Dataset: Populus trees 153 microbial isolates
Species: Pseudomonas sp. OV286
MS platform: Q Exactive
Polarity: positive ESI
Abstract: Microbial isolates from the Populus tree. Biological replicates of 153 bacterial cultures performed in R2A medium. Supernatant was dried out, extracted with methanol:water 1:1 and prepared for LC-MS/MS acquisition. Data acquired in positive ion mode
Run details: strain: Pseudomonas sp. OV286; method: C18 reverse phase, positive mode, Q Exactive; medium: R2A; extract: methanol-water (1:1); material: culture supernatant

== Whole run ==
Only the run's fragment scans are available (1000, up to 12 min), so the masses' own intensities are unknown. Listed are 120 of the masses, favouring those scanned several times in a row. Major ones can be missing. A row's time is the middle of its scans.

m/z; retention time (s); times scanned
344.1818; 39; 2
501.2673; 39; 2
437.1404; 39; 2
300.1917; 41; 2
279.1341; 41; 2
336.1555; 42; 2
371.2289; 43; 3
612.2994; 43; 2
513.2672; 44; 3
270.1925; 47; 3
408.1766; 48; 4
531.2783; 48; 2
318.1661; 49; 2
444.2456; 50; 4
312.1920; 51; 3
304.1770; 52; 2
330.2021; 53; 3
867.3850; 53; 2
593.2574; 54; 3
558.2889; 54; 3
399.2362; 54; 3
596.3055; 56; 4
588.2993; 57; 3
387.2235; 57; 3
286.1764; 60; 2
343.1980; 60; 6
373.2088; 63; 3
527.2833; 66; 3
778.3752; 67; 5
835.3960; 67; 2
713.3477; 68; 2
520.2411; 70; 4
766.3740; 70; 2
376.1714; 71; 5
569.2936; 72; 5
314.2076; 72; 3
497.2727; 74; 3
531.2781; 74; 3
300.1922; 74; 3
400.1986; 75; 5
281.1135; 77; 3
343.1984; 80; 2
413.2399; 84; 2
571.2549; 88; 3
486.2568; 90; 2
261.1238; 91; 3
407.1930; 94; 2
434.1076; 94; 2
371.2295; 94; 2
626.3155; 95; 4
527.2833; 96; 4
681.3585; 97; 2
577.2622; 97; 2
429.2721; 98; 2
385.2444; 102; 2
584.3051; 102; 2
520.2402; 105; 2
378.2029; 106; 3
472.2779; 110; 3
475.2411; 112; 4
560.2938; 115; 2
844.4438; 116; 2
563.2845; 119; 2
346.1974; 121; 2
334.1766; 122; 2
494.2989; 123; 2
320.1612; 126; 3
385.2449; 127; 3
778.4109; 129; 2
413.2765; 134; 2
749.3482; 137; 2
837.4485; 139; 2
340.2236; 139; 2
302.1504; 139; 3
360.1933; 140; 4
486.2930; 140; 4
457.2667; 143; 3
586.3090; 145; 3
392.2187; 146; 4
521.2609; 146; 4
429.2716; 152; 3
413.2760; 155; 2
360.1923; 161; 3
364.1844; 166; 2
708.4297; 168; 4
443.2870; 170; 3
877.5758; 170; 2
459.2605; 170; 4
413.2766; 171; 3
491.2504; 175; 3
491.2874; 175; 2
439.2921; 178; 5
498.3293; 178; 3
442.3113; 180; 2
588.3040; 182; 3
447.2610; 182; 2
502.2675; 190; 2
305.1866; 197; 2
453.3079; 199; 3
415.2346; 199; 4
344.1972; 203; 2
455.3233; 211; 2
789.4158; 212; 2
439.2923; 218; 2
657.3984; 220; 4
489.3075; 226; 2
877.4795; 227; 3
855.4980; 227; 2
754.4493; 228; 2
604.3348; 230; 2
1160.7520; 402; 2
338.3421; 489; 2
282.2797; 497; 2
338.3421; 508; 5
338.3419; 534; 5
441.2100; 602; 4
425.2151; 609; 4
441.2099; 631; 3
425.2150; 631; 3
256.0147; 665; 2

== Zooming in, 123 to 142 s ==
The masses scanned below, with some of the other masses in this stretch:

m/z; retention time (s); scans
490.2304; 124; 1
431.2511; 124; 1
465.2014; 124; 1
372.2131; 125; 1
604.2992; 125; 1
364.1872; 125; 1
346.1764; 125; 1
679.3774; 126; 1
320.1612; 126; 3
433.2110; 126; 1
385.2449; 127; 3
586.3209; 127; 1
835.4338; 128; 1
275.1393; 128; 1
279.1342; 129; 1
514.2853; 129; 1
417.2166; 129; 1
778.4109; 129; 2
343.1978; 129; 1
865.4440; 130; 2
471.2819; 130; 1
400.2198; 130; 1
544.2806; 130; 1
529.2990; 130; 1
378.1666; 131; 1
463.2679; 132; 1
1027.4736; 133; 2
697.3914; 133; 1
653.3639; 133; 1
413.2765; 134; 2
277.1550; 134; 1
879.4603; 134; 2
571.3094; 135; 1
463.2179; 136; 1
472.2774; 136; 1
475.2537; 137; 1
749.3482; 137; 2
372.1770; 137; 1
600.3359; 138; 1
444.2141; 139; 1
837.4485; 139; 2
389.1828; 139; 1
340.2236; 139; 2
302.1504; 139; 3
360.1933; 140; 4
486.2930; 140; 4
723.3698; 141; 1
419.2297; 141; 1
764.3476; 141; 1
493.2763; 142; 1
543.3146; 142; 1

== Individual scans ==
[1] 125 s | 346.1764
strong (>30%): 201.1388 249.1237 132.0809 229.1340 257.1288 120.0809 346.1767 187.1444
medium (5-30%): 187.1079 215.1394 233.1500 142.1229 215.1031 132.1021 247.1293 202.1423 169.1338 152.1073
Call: The ion is C18H24N3O4+. Another ion of the same compound would help confirm this.
Annotated peaks:
- 346.1767: C18H24N3O4+ precursor
- 257.1288: C15H17N2O2+ (loss of C3H7NO2)
- 249.1237: C13H17N2O3+ (loss of C5H7NO)
- 229.1340: C14H17N2O+
- 215.1394: C10H19N2O3+
- 215.1031: C9H15N2O4+
- 201.1388: C13H17N2+
- 187.1444: C9H19N2O2+
- 187.1079: C8H15N2O3+
- 169.1338: C9H17N2O+
- 152.1073: C9H14NO+
- 142.1229: C8H16NO+
- 132.1021: C6H14NO2+
- 132.0809: C9H10N+

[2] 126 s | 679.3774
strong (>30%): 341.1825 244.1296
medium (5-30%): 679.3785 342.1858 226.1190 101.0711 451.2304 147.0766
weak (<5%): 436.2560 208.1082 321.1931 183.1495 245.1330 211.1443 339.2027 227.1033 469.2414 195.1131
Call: Tentative composition C31H51N8O9+.
Annotated peaks:
- 679.3785: C31H51N8O9+ precursor
- 451.2304: C20H31N6O6+
- 244.1296: C10H18N3O4+
- 226.1190: C10H16N3O3+
- 147.0766: C5H11N2O3+
- 101.0711: C4H9N2O+

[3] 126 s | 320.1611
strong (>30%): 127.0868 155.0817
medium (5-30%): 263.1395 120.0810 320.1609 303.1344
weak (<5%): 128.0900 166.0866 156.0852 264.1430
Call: Likely Gly-Pro-Phe, NCC(=O)N1CCCC1C(=O)NC(Cc1ccccc1)C(=O)O or a close isomer (C16H21N3O4, [M+H]+). Class: Polypeptides.
Annotated peaks:
- 320.1609: C16H22N3O4+ precursor
- 303.1344: C16H19N2O4+ (loss of NH3)
- 263.1395: C14H19N2O3+ (loss of C2H3NO)
- 155.0817: C7H11N2O2+
- 127.0868: C6H11N2O+

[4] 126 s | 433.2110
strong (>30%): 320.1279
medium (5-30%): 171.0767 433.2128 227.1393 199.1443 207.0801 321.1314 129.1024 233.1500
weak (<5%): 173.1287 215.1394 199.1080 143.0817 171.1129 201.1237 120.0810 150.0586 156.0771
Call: C18H33N4O6S+; most likely C18H32N4O6S as [M+H]+. No structure assigned.
Annotated peaks:
- 433.2128: C18H33N4O6S+ precursor
- 320.1279: C12H22N3O5S+
- 233.1500: C10H21N2O4+
- 227.1393: C11H19N2O3+
- 215.1394: C10H19N2O3+
- 201.1237: C9H17N2O3+
- 199.1443: C10H19N2O2+
- 199.1080: C9H15N2O3+
- 173.1287: C8H17N2O2+
- 171.1129: C8H15N2O2+
- 171.0767: C7H11N2O3+
- 143.0817: C6H11N2O2+

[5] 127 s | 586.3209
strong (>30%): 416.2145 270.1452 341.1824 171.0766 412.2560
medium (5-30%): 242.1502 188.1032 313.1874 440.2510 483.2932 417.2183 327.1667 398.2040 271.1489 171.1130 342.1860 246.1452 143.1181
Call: C25H44N7O9+; most likely C25H43N7O9 as [M+H]+. No structure assigned.
Annotated peaks:
- 483.2932: C22H39N6O6+
- 440.2510: C20H34N5O6+
- 416.2145: C17H30N5O7+
- 398.2040: C17H28N5O6+
- 341.1824: C15H25N4O5+
- 327.1667: C14H23N4O5+
- 313.1874: C14H25N4O4+
- 270.1452: C12H20N3O4+
- 246.1452: C10H20N3O4+
- 242.1502: C11H20N3O3+
- 188.1032: C7H14N3O3+
- 171.1130: C8H15N2O2+
- 171.0766: C7H11N2O3+
- 143.1181: C7H15N2O+

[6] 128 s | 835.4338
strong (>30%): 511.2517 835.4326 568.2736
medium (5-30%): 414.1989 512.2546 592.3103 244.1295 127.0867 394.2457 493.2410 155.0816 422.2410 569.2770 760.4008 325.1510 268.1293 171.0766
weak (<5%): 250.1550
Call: Tentative composition C37H59N10O12+.
Annotated peaks:
- 835.4326: C37H59N10O12+ precursor
- 760.4008: C35H54N9O10+ (loss of C2H5NO2)
- 268.1293: C12H18N3O4+
- 250.1550: C13H20N3O2+
- 244.1295: C10H18N3O4+
- 171.0766: C7H11N2O3+
- 155.0816: C7H11N2O2+
- 127.0867: C6H11N2O+

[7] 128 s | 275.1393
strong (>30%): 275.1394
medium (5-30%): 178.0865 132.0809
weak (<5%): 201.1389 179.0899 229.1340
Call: C15H19N2O3+; most likely C15H18N2O3 as [M+H]+. No structure assigned.
Ranked candidates for C15H18N2O3 [M+H]+:
- 0.16 O=C(O)C1Cc2ccccc2CN1C(=O)C1CCCN1
- 0.05 O=C(O)C1c2ccccc2CCN1C(=O)C1CCCN1
- 0.03 O=C(O)C1CCCN1C(=O)C1Cc2ccccc2CN1
- 0.76 other
Annotated peaks:
- 275.1394: C15H19N2O3+ precursor
- 229.1340: C14H17N2O+ (loss of CH2O2)
- 201.1389: C13H17N2+ (loss of C2H2O3)
- 178.0865: C10H12NO2+ (loss of C5H7NO)
- 132.0809: C9H10N+

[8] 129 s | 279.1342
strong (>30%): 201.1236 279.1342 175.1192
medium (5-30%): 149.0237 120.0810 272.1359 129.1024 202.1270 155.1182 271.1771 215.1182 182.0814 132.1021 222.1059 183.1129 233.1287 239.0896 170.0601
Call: Tentative composition C14H19N2O4+. A better scan would help confirm this.

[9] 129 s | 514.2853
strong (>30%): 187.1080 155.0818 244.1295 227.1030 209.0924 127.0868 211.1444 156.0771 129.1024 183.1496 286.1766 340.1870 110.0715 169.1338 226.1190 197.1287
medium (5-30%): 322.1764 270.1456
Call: Fragments with one fitting formula: 169.1338 C9H17N2O+, 156.0771 C6H10N3O2+, 155.0818 C7H11N2O2+, 127.0868 C6H11N2O+, 110.0715 C5H8N3+. Commonly read as 110.0715 (histidine immonium), though other structures fit.

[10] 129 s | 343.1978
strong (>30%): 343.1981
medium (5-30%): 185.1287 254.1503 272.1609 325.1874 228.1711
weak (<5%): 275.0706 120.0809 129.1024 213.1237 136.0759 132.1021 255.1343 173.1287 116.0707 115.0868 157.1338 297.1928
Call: Tentative composition C15H27N4O5+.
Annotated peaks:
- 343.1981: C15H27N4O5+ precursor
- 325.1874: C15H25N4O4+ (loss of H2O)
- 297.1928: C14H25N4O3+ (loss of CH2O2)
- 272.1609: C12H22N3O4+ (loss of C3H5NO)
- 255.1343: C12H19N2O4+ (loss of C3H8N2O)
- 254.1503: C12H20N3O3+ (loss of C3H7NO2)
- 228.1711: C11H22N3O2+
- 213.1237: C10H17N2O3+
- 185.1287: C9H17N2O2+
- 173.1287: C8H17N2O2+
- 157.1338: C8H17N2O+
- 136.0759: C8H10NO+
- 132.1021: C6H14NO2+
- 116.0707: C5H10NO2+
- 115.0868: C5H11N2O+

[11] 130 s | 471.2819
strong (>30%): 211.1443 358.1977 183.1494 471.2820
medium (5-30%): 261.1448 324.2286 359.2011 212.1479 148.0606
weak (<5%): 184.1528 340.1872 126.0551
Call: C22H39N4O7+; most likely C22H38N4O7 as [M+H]+. No structure assigned.
Annotated peaks:
- 471.2820: C22H39N4O7+ precursor
- 358.1977: C16H28N3O6+
- 324.2286: C17H30N3O3+
- 261.1448: C11H21N2O5+
- 211.1443: C11H19N2O2+
- 183.1494: C10H19N2O+
- 148.0606: C5H10NO4+

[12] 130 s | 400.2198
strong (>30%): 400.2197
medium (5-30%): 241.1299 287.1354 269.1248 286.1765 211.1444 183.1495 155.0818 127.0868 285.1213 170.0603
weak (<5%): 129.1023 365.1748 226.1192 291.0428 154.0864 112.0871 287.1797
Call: Fragments with one fitting formula: 155.0818 C7H11N2O2+, 154.0864 C8H12NO2+, 127.0868 C6H11N2O+, 112.0871 C5H10N3+. Tentative formulas, best first: C17H30N5O6+ 0.10.

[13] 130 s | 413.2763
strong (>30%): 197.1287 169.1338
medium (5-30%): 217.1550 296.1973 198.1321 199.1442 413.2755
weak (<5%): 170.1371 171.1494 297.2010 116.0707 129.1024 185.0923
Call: C20H37N4O5+; most likely C20H36N4O5 as [M+H]+. No structure assigned.
Ranked candidates for C20H36N4O5 [M+H]+:
- 0.19 CC(C)C(NC(=O)C(NC(=O)C(NC(=O)C1CCCN1)C(C)C)C(C)C)C(=O)O (in silico)
- 0.81 other
Annotated peaks:
- 413.2755: C20H37N4O5+ precursor
- 296.1973: C15H26N3O3+
- 217.1550: C10H21N2O3+
- 199.1442: C10H19N2O2+
- 197.1287: C10H17N2O2+
- 171.1494: C9H19N2O+
- 169.1338: C9H17N2O+

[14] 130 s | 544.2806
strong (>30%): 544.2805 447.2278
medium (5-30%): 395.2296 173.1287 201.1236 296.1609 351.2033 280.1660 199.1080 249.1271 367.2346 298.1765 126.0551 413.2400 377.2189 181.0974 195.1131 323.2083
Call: C24H42N5O7S+; most likely C24H41N5O7S as [M+H]+. No structure assigned.
Ranked candidates for C24H41N5O7S [M+H]+:
- 0.17 CSCCC(NC(=O)C(NC(=O)C(NC(=O)C1CCCN1C(=O)C1CCCN1)C(C)O)C(C)C)C(=O)O (in silico)
- 0.83 other
Annotated peaks:
- 544.2805: C24H42N5O7S+ precursor
- 447.2278: C19H35N4O6S+ (loss of C5H7NO)
- 413.2400: C19H33N4O6+
- 395.2296: C19H31N4O5+
- 377.2189: C19H29N4O4+
- 367.2346: C18H31N4O4+
- 351.2033: C17H27N4O4+
- 323.2083: C16H27N4O3+
- 298.1765: C14H24N3O4+
- 296.1609: C14H22N3O4+
- 280.1660: C14H22N3O3+
- 201.1236: C9H17N2O3+
- 199.1080: C9H15N2O3+
- 195.1131: C10H15N2O2+
- 181.0974: C9H13N2O2+
- 173.1287: C8H17N2O2+
- 126.0551: C6H8NO2+

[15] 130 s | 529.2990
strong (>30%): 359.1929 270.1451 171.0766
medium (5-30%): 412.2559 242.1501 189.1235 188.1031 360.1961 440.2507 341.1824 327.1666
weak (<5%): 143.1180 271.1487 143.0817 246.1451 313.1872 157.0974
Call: C23H41N6O8+; most likely C23H40N6O8 as [M+H]+. No structure assigned.
Annotated peaks:
- 440.2507: C20H34N5O6+ (loss of C3H7NO2)
- 412.2559: C19H34N5O5+
- 359.1929: C15H27N4O6+
- 341.1824: C15H25N4O5+
- 327.1666: C14H23N4O5+
- 270.1451: C12H20N3O4+
- 242.1501: C11H20N3O3+
- 189.1235: C8H17N2O3+
- 188.1031: C7H14N3O3+
- 171.0766: C7H11N2O3+
- 143.1180: C7H15N2O+

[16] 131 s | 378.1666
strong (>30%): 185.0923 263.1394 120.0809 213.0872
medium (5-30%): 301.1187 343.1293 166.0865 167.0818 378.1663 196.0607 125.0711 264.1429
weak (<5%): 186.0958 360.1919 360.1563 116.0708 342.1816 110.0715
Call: [M+H]+ of C18H23N3O6; a weak lead is Asp-Pro-Phe, NC(CC(=O)O)C(=O)N1CCCC1C(=O)NC(Cc1ccccc1)C(=O)O or something close to it. Class: Polypeptides.
Annotated peaks:
- 378.1663: C18H24N3O6+ precursor
- 360.1563: C18H22N3O5+ (loss of H2O)
- 343.1293: C18H19N2O5+ (loss of H2O + NH3)
- 301.1187: C16H17N2O4+ (loss of C2H7NO2)
- 263.1394: C14H19N2O3+
- 213.0872: C9H13N2O4+
- 196.0607: C9H10NO4+
- 185.0923: C8H13N2O3+
- 167.0818: C8H11N2O2+
- 166.0865: C9H12NO2+
- 125.0711: C6H9N2O+
- 116.0708: C5H10NO2+

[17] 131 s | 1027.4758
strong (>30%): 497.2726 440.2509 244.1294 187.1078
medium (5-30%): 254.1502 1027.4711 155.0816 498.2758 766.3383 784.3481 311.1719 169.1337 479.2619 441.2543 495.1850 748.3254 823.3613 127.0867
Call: Fragments with one fitting formula: 169.1337 C9H17N2O+, 155.0816 C7H11N2O2+, 127.0867 C6H11N2O+.

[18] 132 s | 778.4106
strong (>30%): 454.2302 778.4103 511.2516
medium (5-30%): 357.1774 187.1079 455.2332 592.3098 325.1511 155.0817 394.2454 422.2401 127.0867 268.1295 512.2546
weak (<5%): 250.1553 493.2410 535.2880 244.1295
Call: C35H56N9O11+; most likely C35H55N9O11 as [M+H]+. No structure assigned.
Ranked candidates for C35H55N9O11 [M+H]+:
- 0.11 CC(C)CC(NC(=O)C1CCCN1C(=O)CN)C(=O)NCC(=O)N1CCCC1C(=O)N1CC(O)CC1C(=O)NCC(=O)N1CCCC1C(=O)NC(C)C(=O)O (in silico)
- 0.89 other
Annotated peaks:
- 778.4103: C35H56N9O11+ precursor
- 511.2516: C22H35N6O8+
- 268.1295: C12H18N3O4+
- 250.1553: C13H20N3O2+
- 187.1079: C8H15N2O3+
- 155.0817: C7H11N2O2+
- 127.0867: C6H11N2O+

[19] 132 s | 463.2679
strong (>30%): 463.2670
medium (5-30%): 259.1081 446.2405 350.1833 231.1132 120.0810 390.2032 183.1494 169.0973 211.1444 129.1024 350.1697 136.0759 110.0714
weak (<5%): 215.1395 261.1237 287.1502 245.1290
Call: Tentative composition C22H35N6O5+. A better scan would help confirm this.
Annotated peaks:
- 463.2670: C22H35N6O5+ precursor
- 446.2405: C22H32N5O5+ (loss of NH3)
- 390.2032: C20H28N3O5+ (loss of C2H7N3)
- 350.1833: C16H24N5O4+
- 350.1697: C15H22N6O4+•
- 287.1502: C15H19N4O2+
- 261.1237: C14H17N2O3+
- 259.1081: C14H15N2O3+
- 245.1290: C14H17N2O2+
- 231.1132: C13H15N2O2+
- 215.1395: C10H19N2O3+
- 211.1444: C11H19N2O2+
- 183.1494: C10H19N2O+
- 169.0973: C8H13N2O2+
- 136.0759: C8H10NO+
- 110.0714: C5H8N3+

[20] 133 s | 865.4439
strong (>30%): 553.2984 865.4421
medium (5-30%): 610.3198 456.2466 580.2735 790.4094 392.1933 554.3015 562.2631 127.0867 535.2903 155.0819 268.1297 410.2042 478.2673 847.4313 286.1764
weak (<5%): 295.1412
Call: Tentative composition C38H61N10O13+.
Annotated peaks:
- 865.4421: C38H61N10O13+ precursor
- 847.4313: C38H59N10O12+ (loss of H2O)
- 790.4094: C36H56N9O11+ (loss of C2H5NO2)
- 286.1764: C13H24N3O4+
- 155.0819: C7H11N2O2+
- 127.0867: C6H11N2O+

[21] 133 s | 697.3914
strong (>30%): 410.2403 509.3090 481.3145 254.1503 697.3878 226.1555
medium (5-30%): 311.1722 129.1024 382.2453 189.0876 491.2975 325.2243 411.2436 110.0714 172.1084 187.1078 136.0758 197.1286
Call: Fragments with one fitting formula: 172.1084 C7H14N3O2+, 136.0758 C8H10NO+, 110.0714 C5H8N3+.

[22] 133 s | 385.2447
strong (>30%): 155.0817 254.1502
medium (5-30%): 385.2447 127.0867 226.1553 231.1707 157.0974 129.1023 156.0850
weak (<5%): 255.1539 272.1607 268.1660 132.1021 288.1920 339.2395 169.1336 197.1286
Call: C18H33N4O5+; most likely C18H32N4O5 as [M+H]+. No structure assigned.
Ranked candidates for C18H32N4O5 [M+H]+:
- 0.10 CC(C)CC(NC(=O)C(NC(=O)CNC(=O)C1CCCN1)C(C)C)C(=O)O (in silico)
- 0.07 CCC(C)C(NC(=O)C(NC(=O)CNC(=O)C1CCCN1)C(C)C)C(=O)O (in silico)
- 0.83 other
Annotated peaks:
- 385.2447: C18H33N4O5+ precursor
- 272.1607: C12H22N3O4+
- 254.1502: C12H20N3O3+
- 231.1707: C11H23N2O3+
- 226.1553: C11H20N3O2+
- 157.0974: C7H13N2O2+
- 155.0817: C7H11N2O2+
- 127.0867: C6H11N2O+

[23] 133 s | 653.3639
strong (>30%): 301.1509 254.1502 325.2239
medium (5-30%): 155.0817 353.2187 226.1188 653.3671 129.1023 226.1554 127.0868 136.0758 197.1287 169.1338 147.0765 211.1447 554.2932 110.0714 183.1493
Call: Fragments with one fitting formula: 169.1338 C9H17N2O+, 155.0817 C7H11N2O2+, 147.0765 C5H11N2O3+, 136.0758 C8H10NO+, 127.0868 C6H11N2O+, 110.0714 C5H8N3+.

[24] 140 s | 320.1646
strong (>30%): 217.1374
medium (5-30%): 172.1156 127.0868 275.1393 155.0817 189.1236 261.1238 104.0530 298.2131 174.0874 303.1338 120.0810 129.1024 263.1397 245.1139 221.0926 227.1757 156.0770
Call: Tentative composition C13H26N3O4S+.
Ranked candidates for C13H25N3O4S [M+H]+:
- 0.29 Met-Leu-Gly, CSCCC(N)C(=O)NC(CC(C)C)C(=O)NCC(=O)O
- 0.17 Met-Ile-Gly, CCC(C)C(NC(=O)C(N)CCSC)C(=O)NCC(=O)O
- 0.04 Leu-Met-Gly, CSCCC(NC(=O)C(N)CC(C)C)C(=O)NCC(=O)O
- 0.50 other
Annotated peaks:
- 227.1757: C12H23N2O2+ (loss of CH3NO2S)
- 217.1374: C10H21N2OS+
- 189.1236: C8H17N2O3+
- 174.0874: C6H12N3O3+
- 172.1156: C9H18NS+
- 156.0770: C6H10N3O2+
- 155.0817: C7H11N2O2+
- 127.0868: C6H11N2O+
- 104.0530: C4H10NS+

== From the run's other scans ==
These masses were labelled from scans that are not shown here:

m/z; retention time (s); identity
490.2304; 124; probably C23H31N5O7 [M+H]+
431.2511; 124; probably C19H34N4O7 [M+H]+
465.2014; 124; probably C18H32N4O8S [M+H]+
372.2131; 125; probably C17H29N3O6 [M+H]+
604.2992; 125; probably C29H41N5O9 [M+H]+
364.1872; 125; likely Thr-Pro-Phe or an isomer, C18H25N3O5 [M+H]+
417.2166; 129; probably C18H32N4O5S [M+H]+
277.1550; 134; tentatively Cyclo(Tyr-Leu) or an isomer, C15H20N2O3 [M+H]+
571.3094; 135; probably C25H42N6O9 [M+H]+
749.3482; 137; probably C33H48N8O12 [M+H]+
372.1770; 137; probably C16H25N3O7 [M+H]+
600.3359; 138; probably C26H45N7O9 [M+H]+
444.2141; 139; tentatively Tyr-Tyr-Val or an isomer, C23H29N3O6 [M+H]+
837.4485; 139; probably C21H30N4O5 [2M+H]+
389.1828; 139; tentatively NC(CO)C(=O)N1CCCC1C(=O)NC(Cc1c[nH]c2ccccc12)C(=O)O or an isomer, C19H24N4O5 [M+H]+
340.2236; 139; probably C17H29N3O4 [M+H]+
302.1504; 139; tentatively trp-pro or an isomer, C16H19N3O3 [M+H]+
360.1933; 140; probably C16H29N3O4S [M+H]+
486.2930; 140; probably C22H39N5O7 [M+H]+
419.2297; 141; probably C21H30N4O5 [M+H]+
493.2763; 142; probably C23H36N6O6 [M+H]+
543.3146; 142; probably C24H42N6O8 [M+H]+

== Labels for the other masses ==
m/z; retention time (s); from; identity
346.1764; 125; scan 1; probably C18H24N3O4+
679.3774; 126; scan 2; tentatively C31H51N8O9+
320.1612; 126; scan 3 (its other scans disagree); likely Gly-Pro-Phe or an isomer, C16H21N3O4 [M+H]+
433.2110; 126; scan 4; probably C18H32N4O6S [M+H]+
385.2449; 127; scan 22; probably C18H32N4O5 [M+H]+
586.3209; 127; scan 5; probably C25H43N7O9 [M+H]+
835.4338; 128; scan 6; tentatively C37H59N10O12+
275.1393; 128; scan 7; probably C15H18N2O3 [M+H]+
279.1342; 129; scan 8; tentatively C14H19N2O4+
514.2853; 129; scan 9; unknown
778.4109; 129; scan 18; probably C35H55N9O11 [M+H]+
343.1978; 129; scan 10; tentatively C15H27N4O5+
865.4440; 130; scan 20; tentatively C38H61N10O13+
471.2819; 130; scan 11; probably C22H38N4O7 [M+H]+
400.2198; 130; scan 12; unknown
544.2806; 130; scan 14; probably C24H41N5O7S [M+H]+
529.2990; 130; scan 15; probably C23H40N6O8 [M+H]+
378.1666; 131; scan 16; tentatively Asp-Pro-Phe or an isomer, C18H23N3O6 [M+H]+
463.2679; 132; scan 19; tentatively C22H35N6O5+
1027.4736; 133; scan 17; unknown
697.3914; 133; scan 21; unknown
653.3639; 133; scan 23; unknown
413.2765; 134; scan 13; probably C20H36N4O5 [M+H]+
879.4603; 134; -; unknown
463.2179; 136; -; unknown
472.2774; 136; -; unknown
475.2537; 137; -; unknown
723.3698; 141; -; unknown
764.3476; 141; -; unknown